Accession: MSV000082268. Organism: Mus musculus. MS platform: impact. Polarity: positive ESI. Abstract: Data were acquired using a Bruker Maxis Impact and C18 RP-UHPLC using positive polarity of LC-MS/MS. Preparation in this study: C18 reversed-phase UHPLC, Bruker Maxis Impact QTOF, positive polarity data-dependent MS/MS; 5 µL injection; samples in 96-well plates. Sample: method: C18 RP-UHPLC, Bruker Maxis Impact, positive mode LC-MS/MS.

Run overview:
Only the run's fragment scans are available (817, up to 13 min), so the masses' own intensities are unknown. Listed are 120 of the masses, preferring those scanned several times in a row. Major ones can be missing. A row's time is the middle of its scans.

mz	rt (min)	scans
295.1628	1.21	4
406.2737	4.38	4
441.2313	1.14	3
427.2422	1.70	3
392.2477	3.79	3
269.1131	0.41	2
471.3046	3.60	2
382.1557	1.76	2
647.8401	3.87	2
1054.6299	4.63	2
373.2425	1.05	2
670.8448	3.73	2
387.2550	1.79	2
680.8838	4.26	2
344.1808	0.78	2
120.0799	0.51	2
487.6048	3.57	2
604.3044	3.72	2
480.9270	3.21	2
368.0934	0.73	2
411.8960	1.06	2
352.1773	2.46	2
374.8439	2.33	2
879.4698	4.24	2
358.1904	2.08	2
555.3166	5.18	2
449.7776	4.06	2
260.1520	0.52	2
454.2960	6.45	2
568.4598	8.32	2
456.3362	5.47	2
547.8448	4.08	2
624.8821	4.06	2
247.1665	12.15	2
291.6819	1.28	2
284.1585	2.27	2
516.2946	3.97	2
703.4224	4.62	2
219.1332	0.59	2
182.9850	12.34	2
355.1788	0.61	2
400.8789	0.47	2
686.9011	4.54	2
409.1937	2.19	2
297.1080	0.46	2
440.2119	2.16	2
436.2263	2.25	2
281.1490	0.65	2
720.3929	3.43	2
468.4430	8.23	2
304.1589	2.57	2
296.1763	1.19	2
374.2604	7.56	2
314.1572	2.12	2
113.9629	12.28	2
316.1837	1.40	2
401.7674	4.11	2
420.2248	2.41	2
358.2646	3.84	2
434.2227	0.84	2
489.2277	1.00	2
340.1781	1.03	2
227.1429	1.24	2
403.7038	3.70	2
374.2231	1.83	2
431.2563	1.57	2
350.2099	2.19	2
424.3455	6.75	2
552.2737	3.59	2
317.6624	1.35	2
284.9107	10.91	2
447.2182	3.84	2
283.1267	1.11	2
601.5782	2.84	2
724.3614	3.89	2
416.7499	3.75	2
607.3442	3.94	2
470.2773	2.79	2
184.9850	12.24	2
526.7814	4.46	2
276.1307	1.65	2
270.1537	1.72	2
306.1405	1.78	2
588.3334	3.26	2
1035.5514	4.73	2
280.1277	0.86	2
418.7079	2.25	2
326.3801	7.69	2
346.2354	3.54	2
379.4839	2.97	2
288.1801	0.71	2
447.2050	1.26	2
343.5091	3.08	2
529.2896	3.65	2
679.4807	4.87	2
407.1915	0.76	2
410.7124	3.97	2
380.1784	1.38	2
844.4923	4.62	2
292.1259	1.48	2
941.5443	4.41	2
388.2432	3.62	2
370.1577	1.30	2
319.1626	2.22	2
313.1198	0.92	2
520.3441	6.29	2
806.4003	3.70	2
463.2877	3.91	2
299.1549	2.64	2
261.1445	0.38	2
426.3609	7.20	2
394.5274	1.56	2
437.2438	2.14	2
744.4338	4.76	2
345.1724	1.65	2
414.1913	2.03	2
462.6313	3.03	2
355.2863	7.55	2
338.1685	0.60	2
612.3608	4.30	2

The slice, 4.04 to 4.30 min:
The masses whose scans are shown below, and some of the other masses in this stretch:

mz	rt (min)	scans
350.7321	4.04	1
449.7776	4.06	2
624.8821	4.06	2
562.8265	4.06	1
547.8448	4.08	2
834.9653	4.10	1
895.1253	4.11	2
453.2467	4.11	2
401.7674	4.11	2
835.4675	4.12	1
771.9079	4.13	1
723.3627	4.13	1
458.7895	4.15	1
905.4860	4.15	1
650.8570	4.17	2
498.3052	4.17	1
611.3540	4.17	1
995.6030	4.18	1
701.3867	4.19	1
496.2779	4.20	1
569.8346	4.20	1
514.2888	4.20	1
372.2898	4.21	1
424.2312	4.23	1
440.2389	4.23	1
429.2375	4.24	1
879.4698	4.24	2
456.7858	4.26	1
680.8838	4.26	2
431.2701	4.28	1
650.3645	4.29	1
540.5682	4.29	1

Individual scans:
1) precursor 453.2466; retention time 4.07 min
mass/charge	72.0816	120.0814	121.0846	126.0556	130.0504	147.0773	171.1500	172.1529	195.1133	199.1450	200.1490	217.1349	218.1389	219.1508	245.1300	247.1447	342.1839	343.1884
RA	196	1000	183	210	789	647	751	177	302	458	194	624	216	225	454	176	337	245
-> Fragments with one fitting formula: 130.0504 C5H8NO3+, 72.0816 C4H10N+.

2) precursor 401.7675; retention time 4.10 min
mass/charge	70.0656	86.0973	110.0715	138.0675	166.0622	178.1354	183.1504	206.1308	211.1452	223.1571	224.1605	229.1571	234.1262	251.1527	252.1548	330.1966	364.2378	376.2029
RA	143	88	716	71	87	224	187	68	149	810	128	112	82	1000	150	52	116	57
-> Fragments with one fitting formula: 86.0973 C5H12N+, 70.0656 C4H8N+.

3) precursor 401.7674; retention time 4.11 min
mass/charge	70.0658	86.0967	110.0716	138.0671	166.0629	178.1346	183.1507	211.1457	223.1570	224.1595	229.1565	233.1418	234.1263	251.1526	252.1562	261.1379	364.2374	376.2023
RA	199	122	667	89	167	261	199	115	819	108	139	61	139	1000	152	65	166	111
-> Fragments with one fitting formula: 86.0967 C5H12N+, 70.0658 C4H8N+. Possible markers: 70.0658 (proline immonium).

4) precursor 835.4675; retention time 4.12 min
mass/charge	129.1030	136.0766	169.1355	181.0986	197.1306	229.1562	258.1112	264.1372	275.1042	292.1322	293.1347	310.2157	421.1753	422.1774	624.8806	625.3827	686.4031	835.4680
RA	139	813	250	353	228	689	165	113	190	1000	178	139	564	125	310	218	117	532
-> Fragments with one fitting formula: 136.0766 C8H10NO+. Possible markers: 136.0766 (tyrosine immonium).

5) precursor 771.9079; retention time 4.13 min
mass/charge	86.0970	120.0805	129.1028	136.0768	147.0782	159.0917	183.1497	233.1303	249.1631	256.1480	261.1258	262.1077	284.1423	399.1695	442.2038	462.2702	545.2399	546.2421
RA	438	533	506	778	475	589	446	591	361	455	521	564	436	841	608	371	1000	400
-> Fragments with one fitting formula: 159.0917 C10H11N2+, 136.0768 C8H10NO+, 86.0970 C5H12N+. Possible markers: 159.0917 (tryptophan immonium), 136.0768 (tyrosine immonium), 86.0970 (leucine or isoleucine immonium).

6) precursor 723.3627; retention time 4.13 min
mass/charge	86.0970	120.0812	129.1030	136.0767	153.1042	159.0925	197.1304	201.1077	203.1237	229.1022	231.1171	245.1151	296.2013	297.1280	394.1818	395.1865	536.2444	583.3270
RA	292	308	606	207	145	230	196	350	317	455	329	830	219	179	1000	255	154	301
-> Fragments with one fitting formula: 136.0767 C8H10NO+, 86.0970 C5H12N+. Possible markers: 136.0767 (tyrosine immonium), 86.0970 (leucine or isoleucine immonium).

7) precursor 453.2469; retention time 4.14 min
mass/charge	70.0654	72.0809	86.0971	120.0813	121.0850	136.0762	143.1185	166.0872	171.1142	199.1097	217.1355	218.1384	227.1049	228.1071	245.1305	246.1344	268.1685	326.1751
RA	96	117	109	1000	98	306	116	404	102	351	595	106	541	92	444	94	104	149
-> Fragments with one fitting formula: 86.0971 C5H12N+, 72.0809 C4H10N+, 70.0654 C4H8N+.

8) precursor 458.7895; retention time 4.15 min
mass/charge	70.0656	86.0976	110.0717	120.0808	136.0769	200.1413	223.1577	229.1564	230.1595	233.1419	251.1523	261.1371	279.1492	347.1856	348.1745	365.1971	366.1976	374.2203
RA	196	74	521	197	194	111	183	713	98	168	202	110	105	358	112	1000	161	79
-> Fragments with one fitting formula: 136.0769 C8H10NO+, 86.0976 C5H12N+, 70.0656 C4H8N+. Possible markers: 136.0769 (tyrosine immonium), 70.0656 (proline immonium).

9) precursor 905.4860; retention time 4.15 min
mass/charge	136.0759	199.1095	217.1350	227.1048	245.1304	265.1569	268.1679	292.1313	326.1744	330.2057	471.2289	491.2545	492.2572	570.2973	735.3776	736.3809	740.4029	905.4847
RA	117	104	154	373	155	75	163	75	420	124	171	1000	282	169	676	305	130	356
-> Fragment formulas: 265.1569 C14H21N2O3+, 245.1304 C14H17N2O2+, 217.1350 C13H17N2O+, 199.1095 C9H15N2O3+, 136.0759 C8H10NO+. [M+H]+ of C46H64N8O11; probably CC(NC(=O)C(N)C(C)C)C(=O)N1CCCC1C(=O)NC(Cc1ccccc1)C(=O)N1CCCC1C(=O)NC(CCC(=O)O)C(=O)NC(C(=O)NC(Cc1ccccc1)C(=O)O)C(C)C or a near isomer. (p = 0.78)

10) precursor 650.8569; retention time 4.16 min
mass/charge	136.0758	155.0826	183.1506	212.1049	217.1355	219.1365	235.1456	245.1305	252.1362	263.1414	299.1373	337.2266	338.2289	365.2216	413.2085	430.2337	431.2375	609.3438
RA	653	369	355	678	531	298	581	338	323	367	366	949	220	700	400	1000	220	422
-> No confident match or formula.

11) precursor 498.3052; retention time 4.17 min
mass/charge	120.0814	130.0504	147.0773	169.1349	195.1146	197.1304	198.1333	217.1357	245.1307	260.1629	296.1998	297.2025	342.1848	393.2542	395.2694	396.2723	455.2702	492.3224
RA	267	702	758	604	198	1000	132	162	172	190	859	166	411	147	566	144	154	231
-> Fragments with one fitting formula: 169.1349 C9H17N2O+, 130.0504 C5H8NO3+.

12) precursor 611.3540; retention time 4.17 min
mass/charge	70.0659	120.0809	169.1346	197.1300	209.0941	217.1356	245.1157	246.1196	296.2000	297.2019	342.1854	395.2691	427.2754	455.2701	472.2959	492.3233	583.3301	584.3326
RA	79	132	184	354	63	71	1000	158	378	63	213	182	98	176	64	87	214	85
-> Fragments with one fitting formula: 169.1346 C9H17N2O+, 70.0659 C4H8N+.

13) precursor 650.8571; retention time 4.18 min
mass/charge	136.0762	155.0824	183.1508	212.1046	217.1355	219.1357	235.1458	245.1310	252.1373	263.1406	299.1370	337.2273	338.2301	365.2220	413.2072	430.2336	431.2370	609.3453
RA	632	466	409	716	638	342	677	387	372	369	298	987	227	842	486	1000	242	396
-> Unknown.

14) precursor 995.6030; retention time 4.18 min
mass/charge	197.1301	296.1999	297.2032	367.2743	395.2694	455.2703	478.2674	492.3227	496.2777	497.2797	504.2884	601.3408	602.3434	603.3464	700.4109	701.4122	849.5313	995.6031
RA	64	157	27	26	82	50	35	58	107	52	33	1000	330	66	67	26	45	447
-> Ion formula probably C50H79N10O11+. (p = 0.86) Class: Polypeptides.

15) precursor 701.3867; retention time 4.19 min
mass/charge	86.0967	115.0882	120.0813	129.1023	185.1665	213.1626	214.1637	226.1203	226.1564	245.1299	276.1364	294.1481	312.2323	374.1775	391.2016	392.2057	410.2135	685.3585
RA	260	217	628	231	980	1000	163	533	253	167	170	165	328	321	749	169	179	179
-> Fragments with one fitting formula: 86.0967 C5H12N+. Possible markers: 86.0967 (leucine or isoleucine immonium).

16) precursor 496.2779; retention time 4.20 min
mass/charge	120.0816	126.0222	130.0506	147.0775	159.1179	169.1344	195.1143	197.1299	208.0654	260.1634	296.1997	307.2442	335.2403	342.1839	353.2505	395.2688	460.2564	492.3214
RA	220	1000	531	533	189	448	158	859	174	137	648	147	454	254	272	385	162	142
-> Mass differences fit 2 H2O to 460.2564. Ion formula probably C26H42NO6S+. A better scan would help confirm this. (p = 0.82).
Candidates for C26H41NO6S [M+H]+, with the chance of each: CC(CCC(=O)NCCS(=O)(=O)O)C1CCC2C3C(O)CC4=CC(=O)CCC4(C)C3CCC12C: 13%; CC(CCC(=O)NCCS(=O)(=O)O)C1CCC2C3CCC4CC(=O)CCC4(C)C3=CC(O)C12C (in silico): 3%; not listed: 84%

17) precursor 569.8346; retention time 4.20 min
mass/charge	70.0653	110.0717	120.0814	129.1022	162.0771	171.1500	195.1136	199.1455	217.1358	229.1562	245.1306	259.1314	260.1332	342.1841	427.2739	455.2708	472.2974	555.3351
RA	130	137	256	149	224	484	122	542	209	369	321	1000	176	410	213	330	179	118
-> Fragments with one fitting formula: 70.0653 C4H8N+.

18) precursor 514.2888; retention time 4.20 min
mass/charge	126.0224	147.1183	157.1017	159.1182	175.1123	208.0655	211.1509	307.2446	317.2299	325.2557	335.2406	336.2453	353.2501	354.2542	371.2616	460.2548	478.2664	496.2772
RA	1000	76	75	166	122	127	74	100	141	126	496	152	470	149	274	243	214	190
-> Mass differences fit H2O to 496.2772, 2 H2O to 478.2664, 3 H2O to 460.2548. Assigned ions: 335.2406 C21H35OS+, 126.0224 C2H8NO3S+. [M+H]+ of C26H43NO7S; best candidate, uncertain: 7-oxo-taurodeoxycholate, CC(CCC(=O)NCCS(=O)(=O)O)C1CCC2C3C(=O)CC4CC(O)CCC4(C)C3CC(O)C12C. (p = 0.65).
Candidates for C26H43NO7S [M+H]+, with the chance of each: 7-oxo-taurodeoxycholate, CC(CCC(=O)NCCS(=O)(=O)O)C1CCC2C3C(=O)CC4CC(O)CCC4(C)C3CC(O)C12C: 65%; not listed: 35%

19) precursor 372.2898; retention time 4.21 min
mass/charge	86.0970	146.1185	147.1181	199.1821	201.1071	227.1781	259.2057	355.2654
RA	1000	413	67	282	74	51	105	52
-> Tentative formulas, best first: C19H38N3O4+ 0.71. If right, neutral C19H37N3O4, [M+H]+. Assuming C19H38N3O4+: fragments: 199.1821 C11H23N2O+, 146.1185 C7H16NO2+, 86.0970 C5H12N+. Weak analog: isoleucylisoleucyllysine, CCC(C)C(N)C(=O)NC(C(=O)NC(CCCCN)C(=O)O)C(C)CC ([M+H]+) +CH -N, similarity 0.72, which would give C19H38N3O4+.

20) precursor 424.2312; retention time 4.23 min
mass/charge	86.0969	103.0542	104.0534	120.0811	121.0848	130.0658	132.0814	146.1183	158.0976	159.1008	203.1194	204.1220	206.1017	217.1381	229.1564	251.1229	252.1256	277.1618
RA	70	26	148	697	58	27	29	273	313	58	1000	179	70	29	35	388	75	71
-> Assigned product ions: 251.1229 C13H19N2OS+, 203.1194 C12H15N2O+, 158.0976 C11H12N+, 146.1183 C7H16NO2+. Ion formula probably C21H34N3O4S+. (p = 0.59)

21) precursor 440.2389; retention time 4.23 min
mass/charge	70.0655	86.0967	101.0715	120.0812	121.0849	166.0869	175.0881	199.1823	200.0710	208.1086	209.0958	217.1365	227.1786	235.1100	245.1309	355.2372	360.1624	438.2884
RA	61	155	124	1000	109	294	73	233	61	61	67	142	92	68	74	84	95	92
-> Fragments with one fitting formula: 101.0715 C4H9N2O+, 86.0967 C5H12N+, 70.0655 C4H8N+. Possible markers: 86.0967 (leucine or isoleucine immonium). Tentative formulas, best first: C25H34N3O2S+ 0.18.

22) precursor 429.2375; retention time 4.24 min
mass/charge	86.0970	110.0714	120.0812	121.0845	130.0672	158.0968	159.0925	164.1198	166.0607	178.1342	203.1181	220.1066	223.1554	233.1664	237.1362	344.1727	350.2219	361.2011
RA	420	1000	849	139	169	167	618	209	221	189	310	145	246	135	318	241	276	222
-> Fragments with one fitting formula: 158.0968 C11H12N+, 86.0970 C5H12N+. Possible markers: 86.0970 (leucine or isoleucine immonium).

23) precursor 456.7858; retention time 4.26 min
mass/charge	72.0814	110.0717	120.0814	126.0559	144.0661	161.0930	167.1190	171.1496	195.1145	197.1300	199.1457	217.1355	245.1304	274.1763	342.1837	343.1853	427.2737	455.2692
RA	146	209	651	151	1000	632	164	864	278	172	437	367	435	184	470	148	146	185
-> Fragments with one fitting formula: 167.1190 C9H15N2O+, 144.0661 C6H10NO3+, 126.0559 C6H8NO2+, 72.0814 C4H10N+.

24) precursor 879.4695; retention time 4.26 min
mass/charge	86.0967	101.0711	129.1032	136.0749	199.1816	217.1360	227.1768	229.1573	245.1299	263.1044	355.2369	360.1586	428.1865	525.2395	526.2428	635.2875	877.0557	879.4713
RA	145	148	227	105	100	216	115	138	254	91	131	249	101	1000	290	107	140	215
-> Fragments with one fitting formula: 101.0711 C4H9N2O+, 86.0967 C5H12N+.

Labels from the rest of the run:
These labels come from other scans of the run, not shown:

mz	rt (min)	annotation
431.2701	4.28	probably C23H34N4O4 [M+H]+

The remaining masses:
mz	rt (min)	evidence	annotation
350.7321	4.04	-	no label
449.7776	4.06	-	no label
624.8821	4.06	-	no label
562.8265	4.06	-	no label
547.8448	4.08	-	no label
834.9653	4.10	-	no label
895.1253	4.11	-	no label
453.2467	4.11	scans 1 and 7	no label
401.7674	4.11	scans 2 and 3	no label
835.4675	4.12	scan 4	no label
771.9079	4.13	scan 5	no label
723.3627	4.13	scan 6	no label
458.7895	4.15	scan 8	no label
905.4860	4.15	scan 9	likely CC(NC(=O)C(N)C(C)C)C(=O)N1CCCC1C(=O)NC(Cc1ccccc1)C(=O)N1CCCC1C(=O)NC(CCC(=O)O)C(=O)NC(C(=O)NC(Cc1ccccc1)C(=O)O)C(C)C or an isomer, C46H64N8O11 [M+H]+
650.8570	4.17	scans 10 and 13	no label
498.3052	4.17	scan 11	no label
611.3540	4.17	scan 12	no label
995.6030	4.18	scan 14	tentatively C50H79N10O11+
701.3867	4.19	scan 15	no label
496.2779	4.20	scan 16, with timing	probably [M+H-H2O]+ of the molecule that gives 514.2888 (tentatively 7-oxo-taurodeoxycholate)
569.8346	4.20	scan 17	no label
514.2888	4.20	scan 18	tentatively 7-oxo-taurodeoxycholate, C26H43NO7S [M+H]+
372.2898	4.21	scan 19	no label
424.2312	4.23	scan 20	tentatively C21H34N3O4S+
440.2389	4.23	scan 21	no label
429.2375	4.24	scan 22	no label
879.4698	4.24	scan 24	no label
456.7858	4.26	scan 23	no label
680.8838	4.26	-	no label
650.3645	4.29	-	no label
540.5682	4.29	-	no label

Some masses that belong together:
- At 4.20 min, 2 masses probably come from one molecule, tentatively 7-oxo-taurodeoxycholate (C26H43NO7S): 514.2888 [M+H]+ and 496.2779 [M+H-H2O]+.